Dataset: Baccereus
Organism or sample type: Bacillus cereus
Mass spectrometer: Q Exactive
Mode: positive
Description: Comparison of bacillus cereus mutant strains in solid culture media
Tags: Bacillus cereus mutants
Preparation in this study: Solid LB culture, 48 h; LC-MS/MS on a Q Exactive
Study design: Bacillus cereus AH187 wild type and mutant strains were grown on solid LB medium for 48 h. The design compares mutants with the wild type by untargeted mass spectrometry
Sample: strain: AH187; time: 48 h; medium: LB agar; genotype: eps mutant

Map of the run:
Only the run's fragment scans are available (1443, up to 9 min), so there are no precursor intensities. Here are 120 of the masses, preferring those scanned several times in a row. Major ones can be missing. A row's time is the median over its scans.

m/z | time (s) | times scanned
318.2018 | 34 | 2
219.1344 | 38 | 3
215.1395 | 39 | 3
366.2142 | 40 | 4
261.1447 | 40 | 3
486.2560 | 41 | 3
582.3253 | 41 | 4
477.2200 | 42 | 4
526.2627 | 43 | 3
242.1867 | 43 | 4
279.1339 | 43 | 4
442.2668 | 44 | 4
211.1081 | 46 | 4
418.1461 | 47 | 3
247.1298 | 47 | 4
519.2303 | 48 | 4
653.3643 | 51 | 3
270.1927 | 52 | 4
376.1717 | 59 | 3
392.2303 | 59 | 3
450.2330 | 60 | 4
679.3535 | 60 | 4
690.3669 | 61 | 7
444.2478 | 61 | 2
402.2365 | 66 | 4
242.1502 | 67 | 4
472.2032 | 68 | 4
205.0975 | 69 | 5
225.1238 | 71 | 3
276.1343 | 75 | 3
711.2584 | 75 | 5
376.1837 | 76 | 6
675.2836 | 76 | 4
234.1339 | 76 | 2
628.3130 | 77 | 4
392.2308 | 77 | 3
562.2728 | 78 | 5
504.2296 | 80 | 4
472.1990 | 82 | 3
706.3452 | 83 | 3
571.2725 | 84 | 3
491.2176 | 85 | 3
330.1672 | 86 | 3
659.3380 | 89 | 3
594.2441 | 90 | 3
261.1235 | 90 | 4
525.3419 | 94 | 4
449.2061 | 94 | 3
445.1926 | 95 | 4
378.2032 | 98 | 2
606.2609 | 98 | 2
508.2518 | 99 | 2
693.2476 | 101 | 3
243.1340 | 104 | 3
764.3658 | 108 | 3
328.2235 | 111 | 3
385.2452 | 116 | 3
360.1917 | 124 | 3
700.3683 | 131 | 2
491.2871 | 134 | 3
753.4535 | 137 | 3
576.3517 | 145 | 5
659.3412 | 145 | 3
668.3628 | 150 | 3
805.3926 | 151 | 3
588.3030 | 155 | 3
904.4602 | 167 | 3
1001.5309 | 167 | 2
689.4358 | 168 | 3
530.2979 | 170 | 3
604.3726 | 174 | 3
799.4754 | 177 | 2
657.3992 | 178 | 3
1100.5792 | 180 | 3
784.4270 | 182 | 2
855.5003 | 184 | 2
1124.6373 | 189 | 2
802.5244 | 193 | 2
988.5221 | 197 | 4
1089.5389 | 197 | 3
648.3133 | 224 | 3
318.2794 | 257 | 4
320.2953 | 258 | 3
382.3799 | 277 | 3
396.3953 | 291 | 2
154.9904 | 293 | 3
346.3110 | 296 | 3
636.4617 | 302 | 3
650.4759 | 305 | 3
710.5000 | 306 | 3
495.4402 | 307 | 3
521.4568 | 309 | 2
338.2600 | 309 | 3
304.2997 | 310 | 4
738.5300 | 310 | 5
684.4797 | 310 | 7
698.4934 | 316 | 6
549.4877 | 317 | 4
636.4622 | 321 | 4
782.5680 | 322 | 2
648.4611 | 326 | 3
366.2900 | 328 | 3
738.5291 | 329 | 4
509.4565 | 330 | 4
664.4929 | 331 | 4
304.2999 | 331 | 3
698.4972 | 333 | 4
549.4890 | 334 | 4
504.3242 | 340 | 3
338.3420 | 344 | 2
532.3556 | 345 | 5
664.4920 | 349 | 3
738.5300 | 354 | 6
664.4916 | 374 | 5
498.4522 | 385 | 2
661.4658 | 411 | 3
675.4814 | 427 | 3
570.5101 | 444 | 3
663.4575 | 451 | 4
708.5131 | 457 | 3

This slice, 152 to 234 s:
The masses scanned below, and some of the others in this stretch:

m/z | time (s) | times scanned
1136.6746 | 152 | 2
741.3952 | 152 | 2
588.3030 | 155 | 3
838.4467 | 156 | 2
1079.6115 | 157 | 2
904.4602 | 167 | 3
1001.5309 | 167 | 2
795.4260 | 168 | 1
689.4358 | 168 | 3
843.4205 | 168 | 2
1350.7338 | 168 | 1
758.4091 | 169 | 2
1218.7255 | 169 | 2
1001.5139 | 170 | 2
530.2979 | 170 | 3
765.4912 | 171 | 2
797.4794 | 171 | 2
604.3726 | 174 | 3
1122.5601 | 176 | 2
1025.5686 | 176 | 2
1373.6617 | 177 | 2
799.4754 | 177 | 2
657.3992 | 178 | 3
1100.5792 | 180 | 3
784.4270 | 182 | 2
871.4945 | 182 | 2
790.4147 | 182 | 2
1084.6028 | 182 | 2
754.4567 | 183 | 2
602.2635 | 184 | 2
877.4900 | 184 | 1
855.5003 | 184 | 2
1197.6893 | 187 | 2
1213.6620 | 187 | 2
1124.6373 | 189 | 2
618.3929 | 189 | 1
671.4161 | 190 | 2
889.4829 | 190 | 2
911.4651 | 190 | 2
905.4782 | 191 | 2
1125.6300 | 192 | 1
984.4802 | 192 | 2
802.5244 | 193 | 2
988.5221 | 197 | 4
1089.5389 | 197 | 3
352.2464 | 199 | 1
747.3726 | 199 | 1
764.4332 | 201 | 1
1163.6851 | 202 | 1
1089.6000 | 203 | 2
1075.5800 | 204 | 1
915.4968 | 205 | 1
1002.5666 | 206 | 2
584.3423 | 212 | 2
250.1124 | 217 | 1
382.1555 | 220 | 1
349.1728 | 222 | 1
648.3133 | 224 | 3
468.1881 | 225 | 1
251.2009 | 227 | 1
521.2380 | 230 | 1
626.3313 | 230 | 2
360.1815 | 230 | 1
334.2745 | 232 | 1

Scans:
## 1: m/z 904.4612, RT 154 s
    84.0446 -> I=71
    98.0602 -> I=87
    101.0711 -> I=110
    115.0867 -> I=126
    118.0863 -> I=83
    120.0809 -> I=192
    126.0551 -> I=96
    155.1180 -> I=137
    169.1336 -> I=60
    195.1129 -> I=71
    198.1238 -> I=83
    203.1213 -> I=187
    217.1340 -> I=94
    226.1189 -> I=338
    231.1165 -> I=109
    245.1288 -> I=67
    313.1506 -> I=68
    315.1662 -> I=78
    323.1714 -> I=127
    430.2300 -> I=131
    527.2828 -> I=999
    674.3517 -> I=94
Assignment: Ion C42H66N9O11S+, likely [M+H]+ of C42H65N9O11S; structure open. (p = 0.75).
Peak formulas, by exact mass:
- m/z 84.0446 C4H6NO+
- m/z 98.0602 C5H8NO+
- m/z 101.0711 C4H9N2O+
- m/z 115.0867 C5H11N2O+
- m/z 118.0863 C5H12NO2+
- m/z 120.0809 C8H10N+
- m/z 126.0551 C6H8NO2+
- m/z 155.1180 C8H15N2O+
- m/z 169.1336 C9H17N2O+
- m/z 203.1213 C9H19N2OS+
- m/z 217.1340 C13H17N2O+
Ranked candidates for C42H65N9O11S [M+H]+:
- CSCCC(NC(=O)C(N)C(C)C)C(=O)NC(Cc1ccccc1)C(=O)N1CCCC1C(=O)N1CCCC1C(=O)NC(CCC(N)=O)C(=O)NC(CO)C(=O)NC(C(=O)O)C(C)C (in silico): 0.10
- CSCCC(N)C(=O)NC(C(=O)NC(Cc1ccccc1)C(=O)N1CCCC1C(=O)N1CCCC1C(=O)NC(CCC(N)=O)C(=O)NC(CO)C(=O)NC(C(=O)O)C(C)C)C(C)C (in silico): 0.03
- something else: 0.87

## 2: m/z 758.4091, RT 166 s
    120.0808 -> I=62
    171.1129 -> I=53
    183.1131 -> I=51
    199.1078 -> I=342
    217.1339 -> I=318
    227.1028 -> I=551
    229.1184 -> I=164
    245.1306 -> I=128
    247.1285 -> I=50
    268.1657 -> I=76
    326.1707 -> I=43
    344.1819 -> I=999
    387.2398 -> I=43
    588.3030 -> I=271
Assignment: Ion C37H56N7O10+, likely [M+H]+ of C37H55N7O10; structure open. (p = 0.85).
Peak formulas, by exact mass:
- m/z 120.0808 C8H10N+
- m/z 171.1129 C8H15N2O2+
- m/z 183.1131 C9H15N2O2+
- m/z 199.1078 C9H15N2O3+
- m/z 217.1339 C13H17N2O+
- m/z 227.1028 C10H15N2O4+
- m/z 229.1184 C10H17N2O4+
- m/z 247.1285 C10H19N2O5+
- m/z 268.1657 C13H22N3O3+
- m/z 326.1707 C15H24N3O5+
- m/z 387.2398 C21H31N4O3+
- m/z 588.3030 C29H42N5O8+
Ranked candidates for C37H55N7O10 [M+H]+:
- CC(NC(=O)C(N)C(C)C)C(=O)N1CCCC1C(=O)NC(Cc1ccccc1)C(=O)N1CCCC1C(=O)NC(CCC(=O)O)C(=O)NC(C(=O)O)C(C)C (in silico): 0.22
- something else: 0.78

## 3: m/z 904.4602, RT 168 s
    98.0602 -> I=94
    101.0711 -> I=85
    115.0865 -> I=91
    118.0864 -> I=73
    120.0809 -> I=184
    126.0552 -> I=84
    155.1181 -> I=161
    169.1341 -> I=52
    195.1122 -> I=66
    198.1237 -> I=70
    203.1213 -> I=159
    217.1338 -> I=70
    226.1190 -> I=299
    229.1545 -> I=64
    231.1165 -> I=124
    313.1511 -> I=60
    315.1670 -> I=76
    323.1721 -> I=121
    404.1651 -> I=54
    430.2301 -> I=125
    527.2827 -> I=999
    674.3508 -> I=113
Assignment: Ion C42H66N9O11S+, likely [M+H]+ of C42H65N9O11S; structure open. (p = 0.75).
Peak formulas, by exact mass:
- m/z 98.0602 C5H8NO+
- m/z 101.0711 C4H9N2O+
- m/z 115.0865 C5H11N2O+
- m/z 118.0864 C5H12NO2+
- m/z 120.0809 C8H10N+
- m/z 126.0552 C6H8NO2+
- m/z 155.1181 C8H15N2O+
- m/z 169.1341 C9H17N2O+
- m/z 195.1122 C10H15N2O2+
- m/z 203.1213 C9H19N2OS+
- m/z 217.1338 C13H17N2O+
- m/z 229.1545 C11H21N2O3+
Ranked candidates for C42H65N9O11S [M+H]+:
- CSCCC(NC(=O)C(N)C(C)C)C(=O)NC(Cc1ccccc1)C(=O)N1CCCC1C(=O)N1CCCC1C(=O)NC(CCC(N)=O)C(=O)NC(CO)C(=O)NC(C(=O)O)C(C)C (in silico): 0.10
- CSCCC(N)C(=O)NC(C(=O)NC(Cc1ccccc1)C(=O)N1CCCC1C(=O)N1CCCC1C(=O)NC(CCC(N)=O)C(=O)NC(CO)C(=O)NC(C(=O)O)C(C)C)C(C)C (in silico): 0.03
- something else: 0.87

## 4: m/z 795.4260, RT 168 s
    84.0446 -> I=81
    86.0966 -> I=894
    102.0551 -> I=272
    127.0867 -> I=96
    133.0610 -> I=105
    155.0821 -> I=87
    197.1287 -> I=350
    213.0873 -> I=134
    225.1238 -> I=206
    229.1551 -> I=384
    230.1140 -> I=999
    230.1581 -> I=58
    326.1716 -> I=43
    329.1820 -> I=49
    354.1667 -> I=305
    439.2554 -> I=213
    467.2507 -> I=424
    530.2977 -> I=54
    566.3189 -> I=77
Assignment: Ion C36H59N8O12+, likely [M+H]+ of C36H58N8O12; structure open. (p = 0.90). Class: Polypeptides.
Peak formulas, by exact mass:
- m/z 84.0446 C4H6NO+
- m/z 86.0966 C5H12N+
- m/z 102.0551 C4H8NO2+
- m/z 127.0867 C6H11N2O+
- m/z 133.0610 C4H9N2O3+
- m/z 155.0821 C7H11N2O2+
- m/z 197.1287 C10H17N2O2+
- m/z 213.0873 C9H13N2O4+
- m/z 225.1238 C11H17N2O3+
- m/z 229.1551 C11H21N2O3+
- m/z 230.1140 C9H16N3O4+

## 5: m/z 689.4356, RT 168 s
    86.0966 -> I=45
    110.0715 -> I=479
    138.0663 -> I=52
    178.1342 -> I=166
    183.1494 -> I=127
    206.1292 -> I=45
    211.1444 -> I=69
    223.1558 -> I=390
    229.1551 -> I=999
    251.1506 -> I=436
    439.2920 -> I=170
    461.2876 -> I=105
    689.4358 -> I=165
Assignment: Tentatively CC(C)CC(NC(=O)C1CCCN1C(=O)C(CC(C)C)NC(=O)C1CCCN1C(=O)C(CC(C)C)NC(=O)C(N)Cc1cnc[nH]1)C(=O)O or a related isomer (C34H56N8O7, [M+H]+). (p = 0.51).
Peak formulas, by exact mass:
- m/z 86.0966 C5H12N+
- m/z 110.0715 C5H8N3+
- m/z 138.0663 C6H8N3O+
- m/z 178.1342 C10H16N3+
- m/z 183.1494 C10H19N2O+
- m/z 206.1292 C11H16N3O+
- m/z 211.1444 C11H19N2O2+
- m/z 223.1558 C11H19N4O+
- m/z 229.1551 C11H21N2O3+
- m/z 251.1506 C12H19N4O2+
- m/z 461.2876 C23H37N6O4+
- m/z 689.4358 C34H57N8O7+ precursor
Ranked candidates for C34H56N8O7 [M+H]+:
- CC(C)CC(NC(=O)C1CCCN1C(=O)C(CC(C)C)NC(=O)C1CCCN1C(=O)C(CC(C)C)NC(=O)C(N)Cc1cnc[nH]1)C(=O)O: 0.31
- CC(C)CC(N)C(=O)NC(Cc1cnc[nH]1)C(=O)NC(CC(C)C)C(=O)N1CCCC1C(=O)NC(CC(C)C)C(=O)N1CCCC1C(=O)O: 0.04
- something else: 0.65

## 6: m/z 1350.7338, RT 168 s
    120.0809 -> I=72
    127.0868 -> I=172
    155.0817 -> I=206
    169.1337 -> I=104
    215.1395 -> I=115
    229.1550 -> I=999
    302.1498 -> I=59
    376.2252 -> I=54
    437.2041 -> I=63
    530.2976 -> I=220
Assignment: Small ions: 169.1337 C9H17N2O+, 155.0817 C7H11N2O2+, 127.0868 C6H11N2O+, 120.0809 C8H10N+. No confident formula. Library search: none.

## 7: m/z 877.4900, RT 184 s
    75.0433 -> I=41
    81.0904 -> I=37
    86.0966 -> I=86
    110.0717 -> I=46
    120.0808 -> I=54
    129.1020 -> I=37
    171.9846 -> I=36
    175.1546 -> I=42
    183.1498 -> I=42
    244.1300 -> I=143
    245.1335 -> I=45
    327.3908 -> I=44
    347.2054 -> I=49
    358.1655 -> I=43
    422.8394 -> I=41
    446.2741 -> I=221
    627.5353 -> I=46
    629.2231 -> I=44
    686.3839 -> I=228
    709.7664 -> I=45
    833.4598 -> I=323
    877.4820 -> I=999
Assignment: Small ions: 120.0808 C8H10N+, 86.0966 C5H12N+. Possible markers: 120.0808 (phenylalanine immonium), 86.0966 (leucine or isoleucine immonium). No confident formula. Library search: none.

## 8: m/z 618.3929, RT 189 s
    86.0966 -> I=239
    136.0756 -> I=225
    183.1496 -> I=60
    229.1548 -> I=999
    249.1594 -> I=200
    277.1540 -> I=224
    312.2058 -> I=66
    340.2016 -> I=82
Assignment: Small ions: 136.0756 C8H10NO+, 86.0966 C5H12N+. Possible markers: 136.0756 (tyrosine immonium), 86.0966 (leucine or isoleucine immonium). No confident formula. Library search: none.

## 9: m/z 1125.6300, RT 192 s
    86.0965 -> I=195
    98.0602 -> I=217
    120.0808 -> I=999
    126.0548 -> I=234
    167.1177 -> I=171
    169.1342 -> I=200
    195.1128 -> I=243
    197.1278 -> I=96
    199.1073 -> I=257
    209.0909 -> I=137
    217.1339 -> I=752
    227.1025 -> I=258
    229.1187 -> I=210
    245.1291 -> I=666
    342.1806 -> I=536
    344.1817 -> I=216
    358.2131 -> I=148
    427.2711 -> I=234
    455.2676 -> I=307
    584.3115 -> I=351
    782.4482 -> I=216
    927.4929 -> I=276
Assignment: Ion formula probably C54H85N12O14+. This ion alone may not settle the call. (p = 0.59).
Peak formulas, by exact mass:
- m/z 86.0965 C5H12N+
- m/z 98.0602 C5H8NO+
- m/z 120.0808 C8H10N+
- m/z 126.0548 C6H8NO2+
- m/z 167.1177 C9H15N2O+
- m/z 169.1342 C9H17N2O+
- m/z 195.1128 C10H15N2O2+
- m/z 197.1278 C10H17N2O2+
- m/z 199.1073 C9H15N2O3+
- m/z 209.0909 C8H11N5O2+•
- m/z 217.1339 C13H17N2O+
- m/z 227.1025 C10H15N2O4+
- m/z 229.1187 C10H17N2O4+
- m/z 245.1291 C14H17N2O2+
- m/z 342.1806 C19H24N3O3+
- m/z 344.1817 C15H26N3O6+
- m/z 358.2131 C20H28N3O3+

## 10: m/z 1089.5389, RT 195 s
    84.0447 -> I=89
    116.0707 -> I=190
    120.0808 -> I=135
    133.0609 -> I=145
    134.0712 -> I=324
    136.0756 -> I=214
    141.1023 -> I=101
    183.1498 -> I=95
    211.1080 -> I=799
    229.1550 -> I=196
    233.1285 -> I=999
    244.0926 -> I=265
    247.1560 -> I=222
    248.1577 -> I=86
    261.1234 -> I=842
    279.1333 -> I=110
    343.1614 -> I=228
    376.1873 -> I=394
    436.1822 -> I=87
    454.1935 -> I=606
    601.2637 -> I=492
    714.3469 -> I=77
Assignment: Small ions: 141.1023 C7H13N2O+, 136.0756 C8H10NO+, 134.0712 C7H8N3+, 120.0808 C8H10N+, 116.0707 C5H10NO2+, 84.0447 C4H6NO+. Possible markers: 136.0756 (tyrosine immonium). No confident formula. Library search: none.

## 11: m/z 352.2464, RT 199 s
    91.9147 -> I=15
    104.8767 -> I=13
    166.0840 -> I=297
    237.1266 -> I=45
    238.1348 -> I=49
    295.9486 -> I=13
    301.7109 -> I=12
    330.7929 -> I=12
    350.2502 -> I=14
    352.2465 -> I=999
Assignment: Ion formula probably C18H35NNaO4+. A better scan would help confirm this. (p = 0.70).
Peak formulas, by exact mass:
- m/z 166.0840 C7H13NNaO2+
- m/z 352.2465 C18H35NNaO4+ precursor

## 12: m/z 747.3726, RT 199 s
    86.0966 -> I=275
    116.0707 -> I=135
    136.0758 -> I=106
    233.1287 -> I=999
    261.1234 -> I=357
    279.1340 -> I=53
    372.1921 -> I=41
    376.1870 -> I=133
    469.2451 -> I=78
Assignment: Ion C39H51N6O9+, likely [M+H]+ of C39H50N6O9; structure open. (p = 0.86).
Peak formulas, by exact mass:
- m/z 86.0966 C5H12N+
- m/z 116.0707 C5H10NO2+
- m/z 136.0758 C8H10NO+
- m/z 233.1287 C13H17N2O2+
- m/z 261.1234 C14H17N2O3+
- m/z 279.1340 C14H19N2O4+
- m/z 372.1921 C20H26N3O4+
- m/z 376.1870 C19H26N3O5+

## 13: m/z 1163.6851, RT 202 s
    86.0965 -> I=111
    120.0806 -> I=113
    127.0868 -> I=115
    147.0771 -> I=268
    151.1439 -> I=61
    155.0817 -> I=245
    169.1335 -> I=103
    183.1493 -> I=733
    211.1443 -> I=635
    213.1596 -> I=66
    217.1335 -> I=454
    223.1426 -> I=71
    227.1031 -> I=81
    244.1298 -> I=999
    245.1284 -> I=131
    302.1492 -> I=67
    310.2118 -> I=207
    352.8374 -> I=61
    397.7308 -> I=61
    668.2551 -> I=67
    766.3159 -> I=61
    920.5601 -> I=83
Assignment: Small ions: 169.1335 C9H17N2O+, 155.0817 C7H11N2O2+, 147.0771 C5H11N2O3+, 127.0868 C6H11N2O+, 120.0806 C8H10N+, 86.0965 C5H12N+. No confident formula. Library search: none.

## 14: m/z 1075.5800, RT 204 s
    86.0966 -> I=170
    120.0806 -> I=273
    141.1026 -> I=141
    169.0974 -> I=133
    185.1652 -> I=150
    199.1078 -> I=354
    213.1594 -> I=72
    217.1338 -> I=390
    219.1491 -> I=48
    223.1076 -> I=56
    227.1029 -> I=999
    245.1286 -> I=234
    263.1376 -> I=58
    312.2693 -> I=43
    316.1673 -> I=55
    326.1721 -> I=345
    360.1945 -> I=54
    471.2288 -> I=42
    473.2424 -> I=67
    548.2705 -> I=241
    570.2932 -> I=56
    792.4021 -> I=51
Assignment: Small ions: 169.0974 C8H13N2O2+, 141.1026 C7H13N2O+, 120.0806 C8H10N+, 86.0966 C5H12N+. Possible markers: 120.0806 (phenylalanine immonium), 86.0966 (leucine or isoleucine immonium). No confident formula. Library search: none.

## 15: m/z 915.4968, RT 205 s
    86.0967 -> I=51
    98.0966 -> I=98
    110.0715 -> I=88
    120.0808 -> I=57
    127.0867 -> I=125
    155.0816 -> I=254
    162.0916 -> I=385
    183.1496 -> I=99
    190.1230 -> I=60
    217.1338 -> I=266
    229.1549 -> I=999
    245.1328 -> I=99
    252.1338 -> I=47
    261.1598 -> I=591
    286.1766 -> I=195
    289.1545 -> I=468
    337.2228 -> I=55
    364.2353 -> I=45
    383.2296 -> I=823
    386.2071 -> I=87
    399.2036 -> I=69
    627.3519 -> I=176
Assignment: Ion C48H67N8O10+, likely [M+H]+ of C48H66N8O10; structure open. (p = 0.73).
Peak formulas, by exact mass:
- m/z 86.0967 C5H12N+
- m/z 98.0966 C6H12N+
- m/z 110.0715 C5H8N3+
- m/z 120.0808 C8H10N+
- m/z 127.0867 C6H11N2O+
- m/z 155.0816 C7H11N2O2+
- m/z 162.0916 C10H12NO+
- m/z 183.1496 C10H19N2O+
- m/z 190.1230 C12H16NO+
- m/z 217.1338 C13H17N2O+
- m/z 229.1549 C11H21N2O3+
- m/z 252.1338 C12H18N3O3+
- m/z 261.1598 C15H21N2O2+
- m/z 289.1545 C16H21N2O3+
- m/z 364.2353 C18H30N5O3+
- m/z 386.2071 C21H28N3O4+

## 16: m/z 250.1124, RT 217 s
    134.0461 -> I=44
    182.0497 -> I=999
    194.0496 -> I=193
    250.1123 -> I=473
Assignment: [M+H]+ of C11H15N5S; best candidate, uncertain: N-(3-methylbut-2-enyl)-2-methylsulfanyl-7H-purin-6-amine, CSc1nc(NCC=C(C)C)c2[nH]cnc2n1. (p = 0.61).
Peak formulas, by exact mass:
- m/z 134.0461 C5H4N5+
- m/z 182.0497 C6H8N5S+ (C5H8 lost)
- m/z 194.0496 C7H8N5S+ (C4H8 lost)
- m/z 250.1123 C11H16N5S+ precursor
Ranked candidates for C11H15N5S [M+H]+:
- N-(3-methylbut-2-enyl)-2-methylsulfanyl-7H-purin-6-amine, CSc1nc(NCC=C(C)C)c2[nH]cnc2n1: 0.61
- something else: 0.39

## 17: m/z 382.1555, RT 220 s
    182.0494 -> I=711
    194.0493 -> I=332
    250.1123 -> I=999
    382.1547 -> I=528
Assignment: Likely CSc1nc(NCC=C(C)C)c2ncn(C3OC(CO)C(O)C3O)c2n1 (C16H23N5O4S, [M+H]+). (p = 0.77). Class: Purine nucleosides.
Peak formulas, by exact mass:
- m/z 182.0494 C6H8N5S+
- m/z 250.1123 C11H16N5S+
- m/z 382.1547 C16H24N5O4S+ precursor
Ranked candidates for C16H23N5O4S [M+H]+:
- CSc1nc(NCC=C(C)C)c2ncn(C3OC(CO)C(O)C3O)c2n1: 0.77
- something else: 0.23

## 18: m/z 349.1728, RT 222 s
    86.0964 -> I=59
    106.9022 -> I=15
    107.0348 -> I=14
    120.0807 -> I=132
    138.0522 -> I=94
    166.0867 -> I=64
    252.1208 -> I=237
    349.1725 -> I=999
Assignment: Ion formula probably C16H26N2NaO5+. This ion alone may not settle the call. (p = 0.68).
Peak formulas, by exact mass:
- m/z 86.0964 C5H12N+
- m/z 107.0348 C3H7O4+
- m/z 120.0807 C8H10N+
- m/z 138.0522 C5H9NNaO2+
- m/z 166.0867 C9H12NO2+
- m/z 252.1208 C11H19NNaO4+ (C5H7NO lost)
- m/z 349.1725 C16H26N2NaO5+ precursor

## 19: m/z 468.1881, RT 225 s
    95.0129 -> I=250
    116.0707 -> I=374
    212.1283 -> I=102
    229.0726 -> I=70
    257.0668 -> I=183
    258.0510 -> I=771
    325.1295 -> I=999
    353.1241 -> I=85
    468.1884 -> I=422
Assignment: Small ions: 116.0707 C5H10NO2+, 95.0129 C5H3O2+. No confident formula. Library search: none.

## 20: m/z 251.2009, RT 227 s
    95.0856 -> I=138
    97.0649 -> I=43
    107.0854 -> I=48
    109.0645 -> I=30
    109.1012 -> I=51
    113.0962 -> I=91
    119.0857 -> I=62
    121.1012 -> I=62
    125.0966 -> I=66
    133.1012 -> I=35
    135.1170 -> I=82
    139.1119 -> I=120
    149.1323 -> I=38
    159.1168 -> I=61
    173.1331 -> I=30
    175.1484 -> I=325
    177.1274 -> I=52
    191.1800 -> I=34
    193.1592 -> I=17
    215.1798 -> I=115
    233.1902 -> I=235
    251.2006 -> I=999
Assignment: Ion C16H27O2+, likely [M+H]+ of C16H26O2; structure open. (p = 0.76).
Peak formulas, by exact mass:
- m/z 95.0856 C7H11+
- m/z 97.0649 C6H9O+
- m/z 107.0854 C8H11+
- m/z 109.0645 C7H9O+
- m/z 109.1012 C8H13+
- m/z 113.0962 C7H13O+
- m/z 119.0857 C9H11+
- m/z 121.1012 C9H13+
- m/z 125.0966 C8H13O+
- m/z 133.1012 C10H13+
- m/z 135.1170 C10H15+
- m/z 139.1119 C9H15O+
- m/z 149.1323 C11H17+
- m/z 173.1331 C13H17+
- m/z 175.1484 C13H19+ (C3H8O2 lost)
- m/z 177.1274 C12H17O+ (C4H10O lost)
- m/z 191.1800 C14H23+ (C2H4O2 lost)
- m/z 193.1592 C13H21O+ (C3H6O lost)
- m/z 215.1798 C16H23+ (2 H2O lost)
- m/z 233.1902 C16H25O+ (H2O lost)
- m/z 251.2006 C16H27O2+ precursor

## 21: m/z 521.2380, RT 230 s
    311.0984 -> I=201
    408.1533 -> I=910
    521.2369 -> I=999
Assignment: Ion formula probably C26H34N4NaO6+. A better scan would help confirm this. (p = 0.79).
Peak formulas, by exact mass:
- m/z 311.0984 C12H15N4O6+
- m/z 408.1533 C20H23N3NaO5+
- m/z 521.2369 C26H34N4NaO6+ precursor

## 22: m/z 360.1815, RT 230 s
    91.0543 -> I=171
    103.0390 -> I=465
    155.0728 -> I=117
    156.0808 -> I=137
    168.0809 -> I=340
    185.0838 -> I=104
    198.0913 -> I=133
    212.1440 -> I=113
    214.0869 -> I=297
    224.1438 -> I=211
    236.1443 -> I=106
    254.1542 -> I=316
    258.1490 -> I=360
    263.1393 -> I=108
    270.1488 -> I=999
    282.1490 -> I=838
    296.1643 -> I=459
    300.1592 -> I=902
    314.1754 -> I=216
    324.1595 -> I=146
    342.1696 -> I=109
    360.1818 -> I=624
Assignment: Ion C20H26NO5+, likely [M+H]+ of C20H25NO5; structure open. (p = 0.98).
Peak formulas, by exact mass:
- m/z 91.0543 C7H7+
- m/z 103.0390 C4H7O3+
- m/z 155.0728 C11H9N+•
- m/z 156.0808 C11H10N+
- m/z 168.0809 C12H10N+
- m/z 185.0838 C12H11NO+•
- m/z 198.0913 C13H12NO+
- m/z 212.1440 C15H18N+
- m/z 214.0869 C13H12NO2+
- m/z 224.1438 C16H18N+
- m/z 236.1443 C17H18N+
- m/z 254.1542 C17H20NO+
- m/z 258.1490 C16H20NO2+
- m/z 270.1488 C17H20NO2+ (C3H6O3 lost)
- m/z 282.1490 C18H20NO2+ (C2H6O3 lost)
- m/z 296.1643 C19H22NO2+ (CH2O2 + H2O lost)
- m/z 300.1592 C18H22NO3+ (C2H4O2 lost)
- m/z 314.1754 C19H24NO3+ (CH2O2 lost)
- m/z 324.1595 C20H22NO3+ (2 H2O lost)
- m/z 342.1696 C20H24NO4+ (H2O lost)
- m/z 360.1818 C20H26NO5+ precursor

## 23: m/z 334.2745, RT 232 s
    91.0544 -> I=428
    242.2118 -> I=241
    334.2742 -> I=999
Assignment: Composition C21H36NO2+; not identified further. (p = 0.99).
Peak formulas, by exact mass:
- m/z 91.0544 C7H7+
- m/z 242.2118 C14H28NO2+ (C7H8 lost)
- m/z 334.2742 C21H36NO2+ precursor

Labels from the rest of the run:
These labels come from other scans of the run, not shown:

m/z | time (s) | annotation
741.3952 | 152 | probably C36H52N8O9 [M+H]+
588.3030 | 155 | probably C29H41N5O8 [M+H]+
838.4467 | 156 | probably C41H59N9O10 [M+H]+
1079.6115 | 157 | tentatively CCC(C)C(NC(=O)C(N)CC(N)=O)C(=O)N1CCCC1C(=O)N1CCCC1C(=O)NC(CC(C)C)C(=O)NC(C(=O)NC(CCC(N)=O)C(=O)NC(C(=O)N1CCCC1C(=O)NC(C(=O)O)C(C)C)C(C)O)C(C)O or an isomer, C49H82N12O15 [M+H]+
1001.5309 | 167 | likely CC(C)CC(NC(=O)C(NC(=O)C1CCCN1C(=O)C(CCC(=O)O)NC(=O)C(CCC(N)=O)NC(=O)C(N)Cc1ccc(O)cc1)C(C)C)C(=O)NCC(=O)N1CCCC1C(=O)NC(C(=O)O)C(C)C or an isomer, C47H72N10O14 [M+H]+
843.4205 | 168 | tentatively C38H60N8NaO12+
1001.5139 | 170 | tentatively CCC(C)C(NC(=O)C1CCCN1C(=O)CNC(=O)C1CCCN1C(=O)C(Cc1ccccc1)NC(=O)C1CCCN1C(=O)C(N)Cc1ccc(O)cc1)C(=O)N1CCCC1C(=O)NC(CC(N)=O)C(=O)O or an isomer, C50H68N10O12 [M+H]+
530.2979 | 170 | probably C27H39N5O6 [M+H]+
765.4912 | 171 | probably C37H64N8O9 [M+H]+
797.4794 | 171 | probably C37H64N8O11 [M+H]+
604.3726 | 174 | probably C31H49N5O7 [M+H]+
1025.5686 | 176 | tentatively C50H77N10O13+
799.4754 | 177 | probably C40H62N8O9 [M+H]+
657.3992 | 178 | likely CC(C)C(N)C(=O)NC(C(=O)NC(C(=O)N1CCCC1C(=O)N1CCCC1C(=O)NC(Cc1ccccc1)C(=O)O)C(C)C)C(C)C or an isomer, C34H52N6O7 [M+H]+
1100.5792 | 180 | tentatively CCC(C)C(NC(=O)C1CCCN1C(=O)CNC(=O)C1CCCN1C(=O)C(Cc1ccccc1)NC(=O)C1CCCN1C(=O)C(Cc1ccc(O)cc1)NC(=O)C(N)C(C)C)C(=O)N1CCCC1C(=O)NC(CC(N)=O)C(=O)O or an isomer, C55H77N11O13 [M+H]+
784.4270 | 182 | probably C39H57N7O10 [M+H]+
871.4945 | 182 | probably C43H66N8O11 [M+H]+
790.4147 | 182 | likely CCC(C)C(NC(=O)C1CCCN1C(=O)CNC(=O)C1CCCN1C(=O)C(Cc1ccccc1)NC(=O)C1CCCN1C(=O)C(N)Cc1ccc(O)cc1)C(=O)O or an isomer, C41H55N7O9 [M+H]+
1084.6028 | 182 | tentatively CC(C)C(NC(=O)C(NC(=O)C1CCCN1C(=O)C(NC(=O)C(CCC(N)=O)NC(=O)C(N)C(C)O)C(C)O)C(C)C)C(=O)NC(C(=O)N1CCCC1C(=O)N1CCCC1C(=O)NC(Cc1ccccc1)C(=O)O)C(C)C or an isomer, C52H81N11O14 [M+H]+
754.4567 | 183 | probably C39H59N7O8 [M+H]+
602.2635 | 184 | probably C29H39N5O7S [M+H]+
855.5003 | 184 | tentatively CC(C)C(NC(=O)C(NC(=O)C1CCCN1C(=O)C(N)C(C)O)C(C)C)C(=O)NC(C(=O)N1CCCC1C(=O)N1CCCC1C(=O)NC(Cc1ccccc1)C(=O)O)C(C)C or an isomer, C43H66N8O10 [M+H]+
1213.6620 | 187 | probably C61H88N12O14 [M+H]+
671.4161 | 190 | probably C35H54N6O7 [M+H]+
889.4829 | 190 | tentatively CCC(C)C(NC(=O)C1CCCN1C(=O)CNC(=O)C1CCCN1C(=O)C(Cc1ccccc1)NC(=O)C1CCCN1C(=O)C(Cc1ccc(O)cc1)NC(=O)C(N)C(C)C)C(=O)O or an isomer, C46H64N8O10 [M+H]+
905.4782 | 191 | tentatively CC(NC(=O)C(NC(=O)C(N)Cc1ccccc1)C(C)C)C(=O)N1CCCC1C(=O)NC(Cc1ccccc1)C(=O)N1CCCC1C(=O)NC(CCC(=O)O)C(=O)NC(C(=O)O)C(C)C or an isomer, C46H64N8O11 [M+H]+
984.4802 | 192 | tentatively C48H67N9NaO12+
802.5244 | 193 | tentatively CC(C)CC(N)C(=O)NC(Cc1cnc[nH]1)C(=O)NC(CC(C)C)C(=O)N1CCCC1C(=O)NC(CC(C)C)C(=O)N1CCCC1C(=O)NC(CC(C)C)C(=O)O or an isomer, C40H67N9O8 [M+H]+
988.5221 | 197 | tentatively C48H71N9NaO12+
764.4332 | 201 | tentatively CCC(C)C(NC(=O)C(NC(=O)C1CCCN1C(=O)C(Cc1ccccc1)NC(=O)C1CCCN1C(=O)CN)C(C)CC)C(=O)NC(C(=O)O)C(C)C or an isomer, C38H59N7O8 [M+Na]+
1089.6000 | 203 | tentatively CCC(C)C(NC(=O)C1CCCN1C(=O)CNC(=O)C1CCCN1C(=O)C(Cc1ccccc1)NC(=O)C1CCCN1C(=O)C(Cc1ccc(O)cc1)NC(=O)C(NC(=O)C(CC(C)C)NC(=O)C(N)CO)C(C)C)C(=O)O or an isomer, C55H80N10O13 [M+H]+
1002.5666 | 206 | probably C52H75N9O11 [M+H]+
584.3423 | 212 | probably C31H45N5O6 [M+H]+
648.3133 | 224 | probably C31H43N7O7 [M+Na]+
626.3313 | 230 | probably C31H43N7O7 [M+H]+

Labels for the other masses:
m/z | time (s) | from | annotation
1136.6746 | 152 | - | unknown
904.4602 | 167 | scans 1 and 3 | probably C42H65N9O11S [M+H]+
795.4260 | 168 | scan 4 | probably C36H58N8O12 [M+H]+
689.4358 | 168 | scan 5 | tentatively CC(C)CC(NC(=O)C1CCCN1C(=O)C(CC(C)C)NC(=O)C1CCCN1C(=O)C(CC(C)C)NC(=O)C(N)Cc1cnc[nH]1)C(=O)O or an isomer, C34H56N8O7 [M+H]+
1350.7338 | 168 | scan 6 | unknown
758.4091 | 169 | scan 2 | probably C37H55N7O10 [M+H]+
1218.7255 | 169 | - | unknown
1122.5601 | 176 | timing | probably [M+Na]+ of the molecule that gives 1100.5792 (C55H77N11O13)
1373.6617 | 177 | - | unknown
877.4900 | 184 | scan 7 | unknown
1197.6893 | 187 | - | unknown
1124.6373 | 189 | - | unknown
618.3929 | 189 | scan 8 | unknown
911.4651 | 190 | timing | probably [M+Na]+ of the molecule that gives 889.4829 (C46H64N8O10)
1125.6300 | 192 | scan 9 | tentatively C54H85N12O14+
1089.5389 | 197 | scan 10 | unknown
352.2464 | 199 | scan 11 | tentatively C18H35NNaO4+
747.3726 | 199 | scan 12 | probably C39H50N6O9 [M+H]+
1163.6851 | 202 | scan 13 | unknown
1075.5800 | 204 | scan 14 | unknown
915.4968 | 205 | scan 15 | probably C48H66N8O10 [M+H]+
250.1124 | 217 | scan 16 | tentatively N-(3-methylbut-2-enyl)-2-methylsulfanyl-7H-purin-6-amine, C11H15N5S [M+H]+
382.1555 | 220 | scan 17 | likely CSc1nc(NCC=C(C)C)c2ncn(C3OC(CO)C(O)C3O)c2n1, C16H23N5O4S [M+H]+
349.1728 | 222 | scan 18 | tentatively C16H26N2NaO5+
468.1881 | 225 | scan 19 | unknown
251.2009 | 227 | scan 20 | probably C16H26O2 [M+H]+
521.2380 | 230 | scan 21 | tentatively C26H34N4NaO6+
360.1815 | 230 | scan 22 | probably C20H25NO5 [M+H]+
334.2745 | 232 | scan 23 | C21H36NO2+

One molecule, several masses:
- At 180 s, 2 masses probably come from one molecule, tentatively CCC(C)C(NC(=O)C1CCCN1C(=O)CNC(=O)C1CCCN1C(=O)C(Cc1ccccc1)NC(=O)C1CCCN1C(=O)C(Cc1ccc(O)cc1)NC(=O)C(N)C(C)C)C(=O)N1CCCC1C(=O)NC(CC(N)=O)C(=O)O or an isomer (C55H77N11O13): 1100.5792 [M+H]+ and 1122.5601 [M+Na]+.
- At 190 s, 2 masses probably come from one molecule, tentatively CCC(C)C(NC(=O)C1CCCN1C(=O)CNC(=O)C1CCCN1C(=O)C(Cc1ccccc1)NC(=O)C1CCCN1C(=O)C(Cc1ccc(O)cc1)NC(=O)C(N)C(C)C)C(=O)O or an isomer (C46H64N8O10): 889.4829 [M+H]+ and 911.4651 [M+Na]+.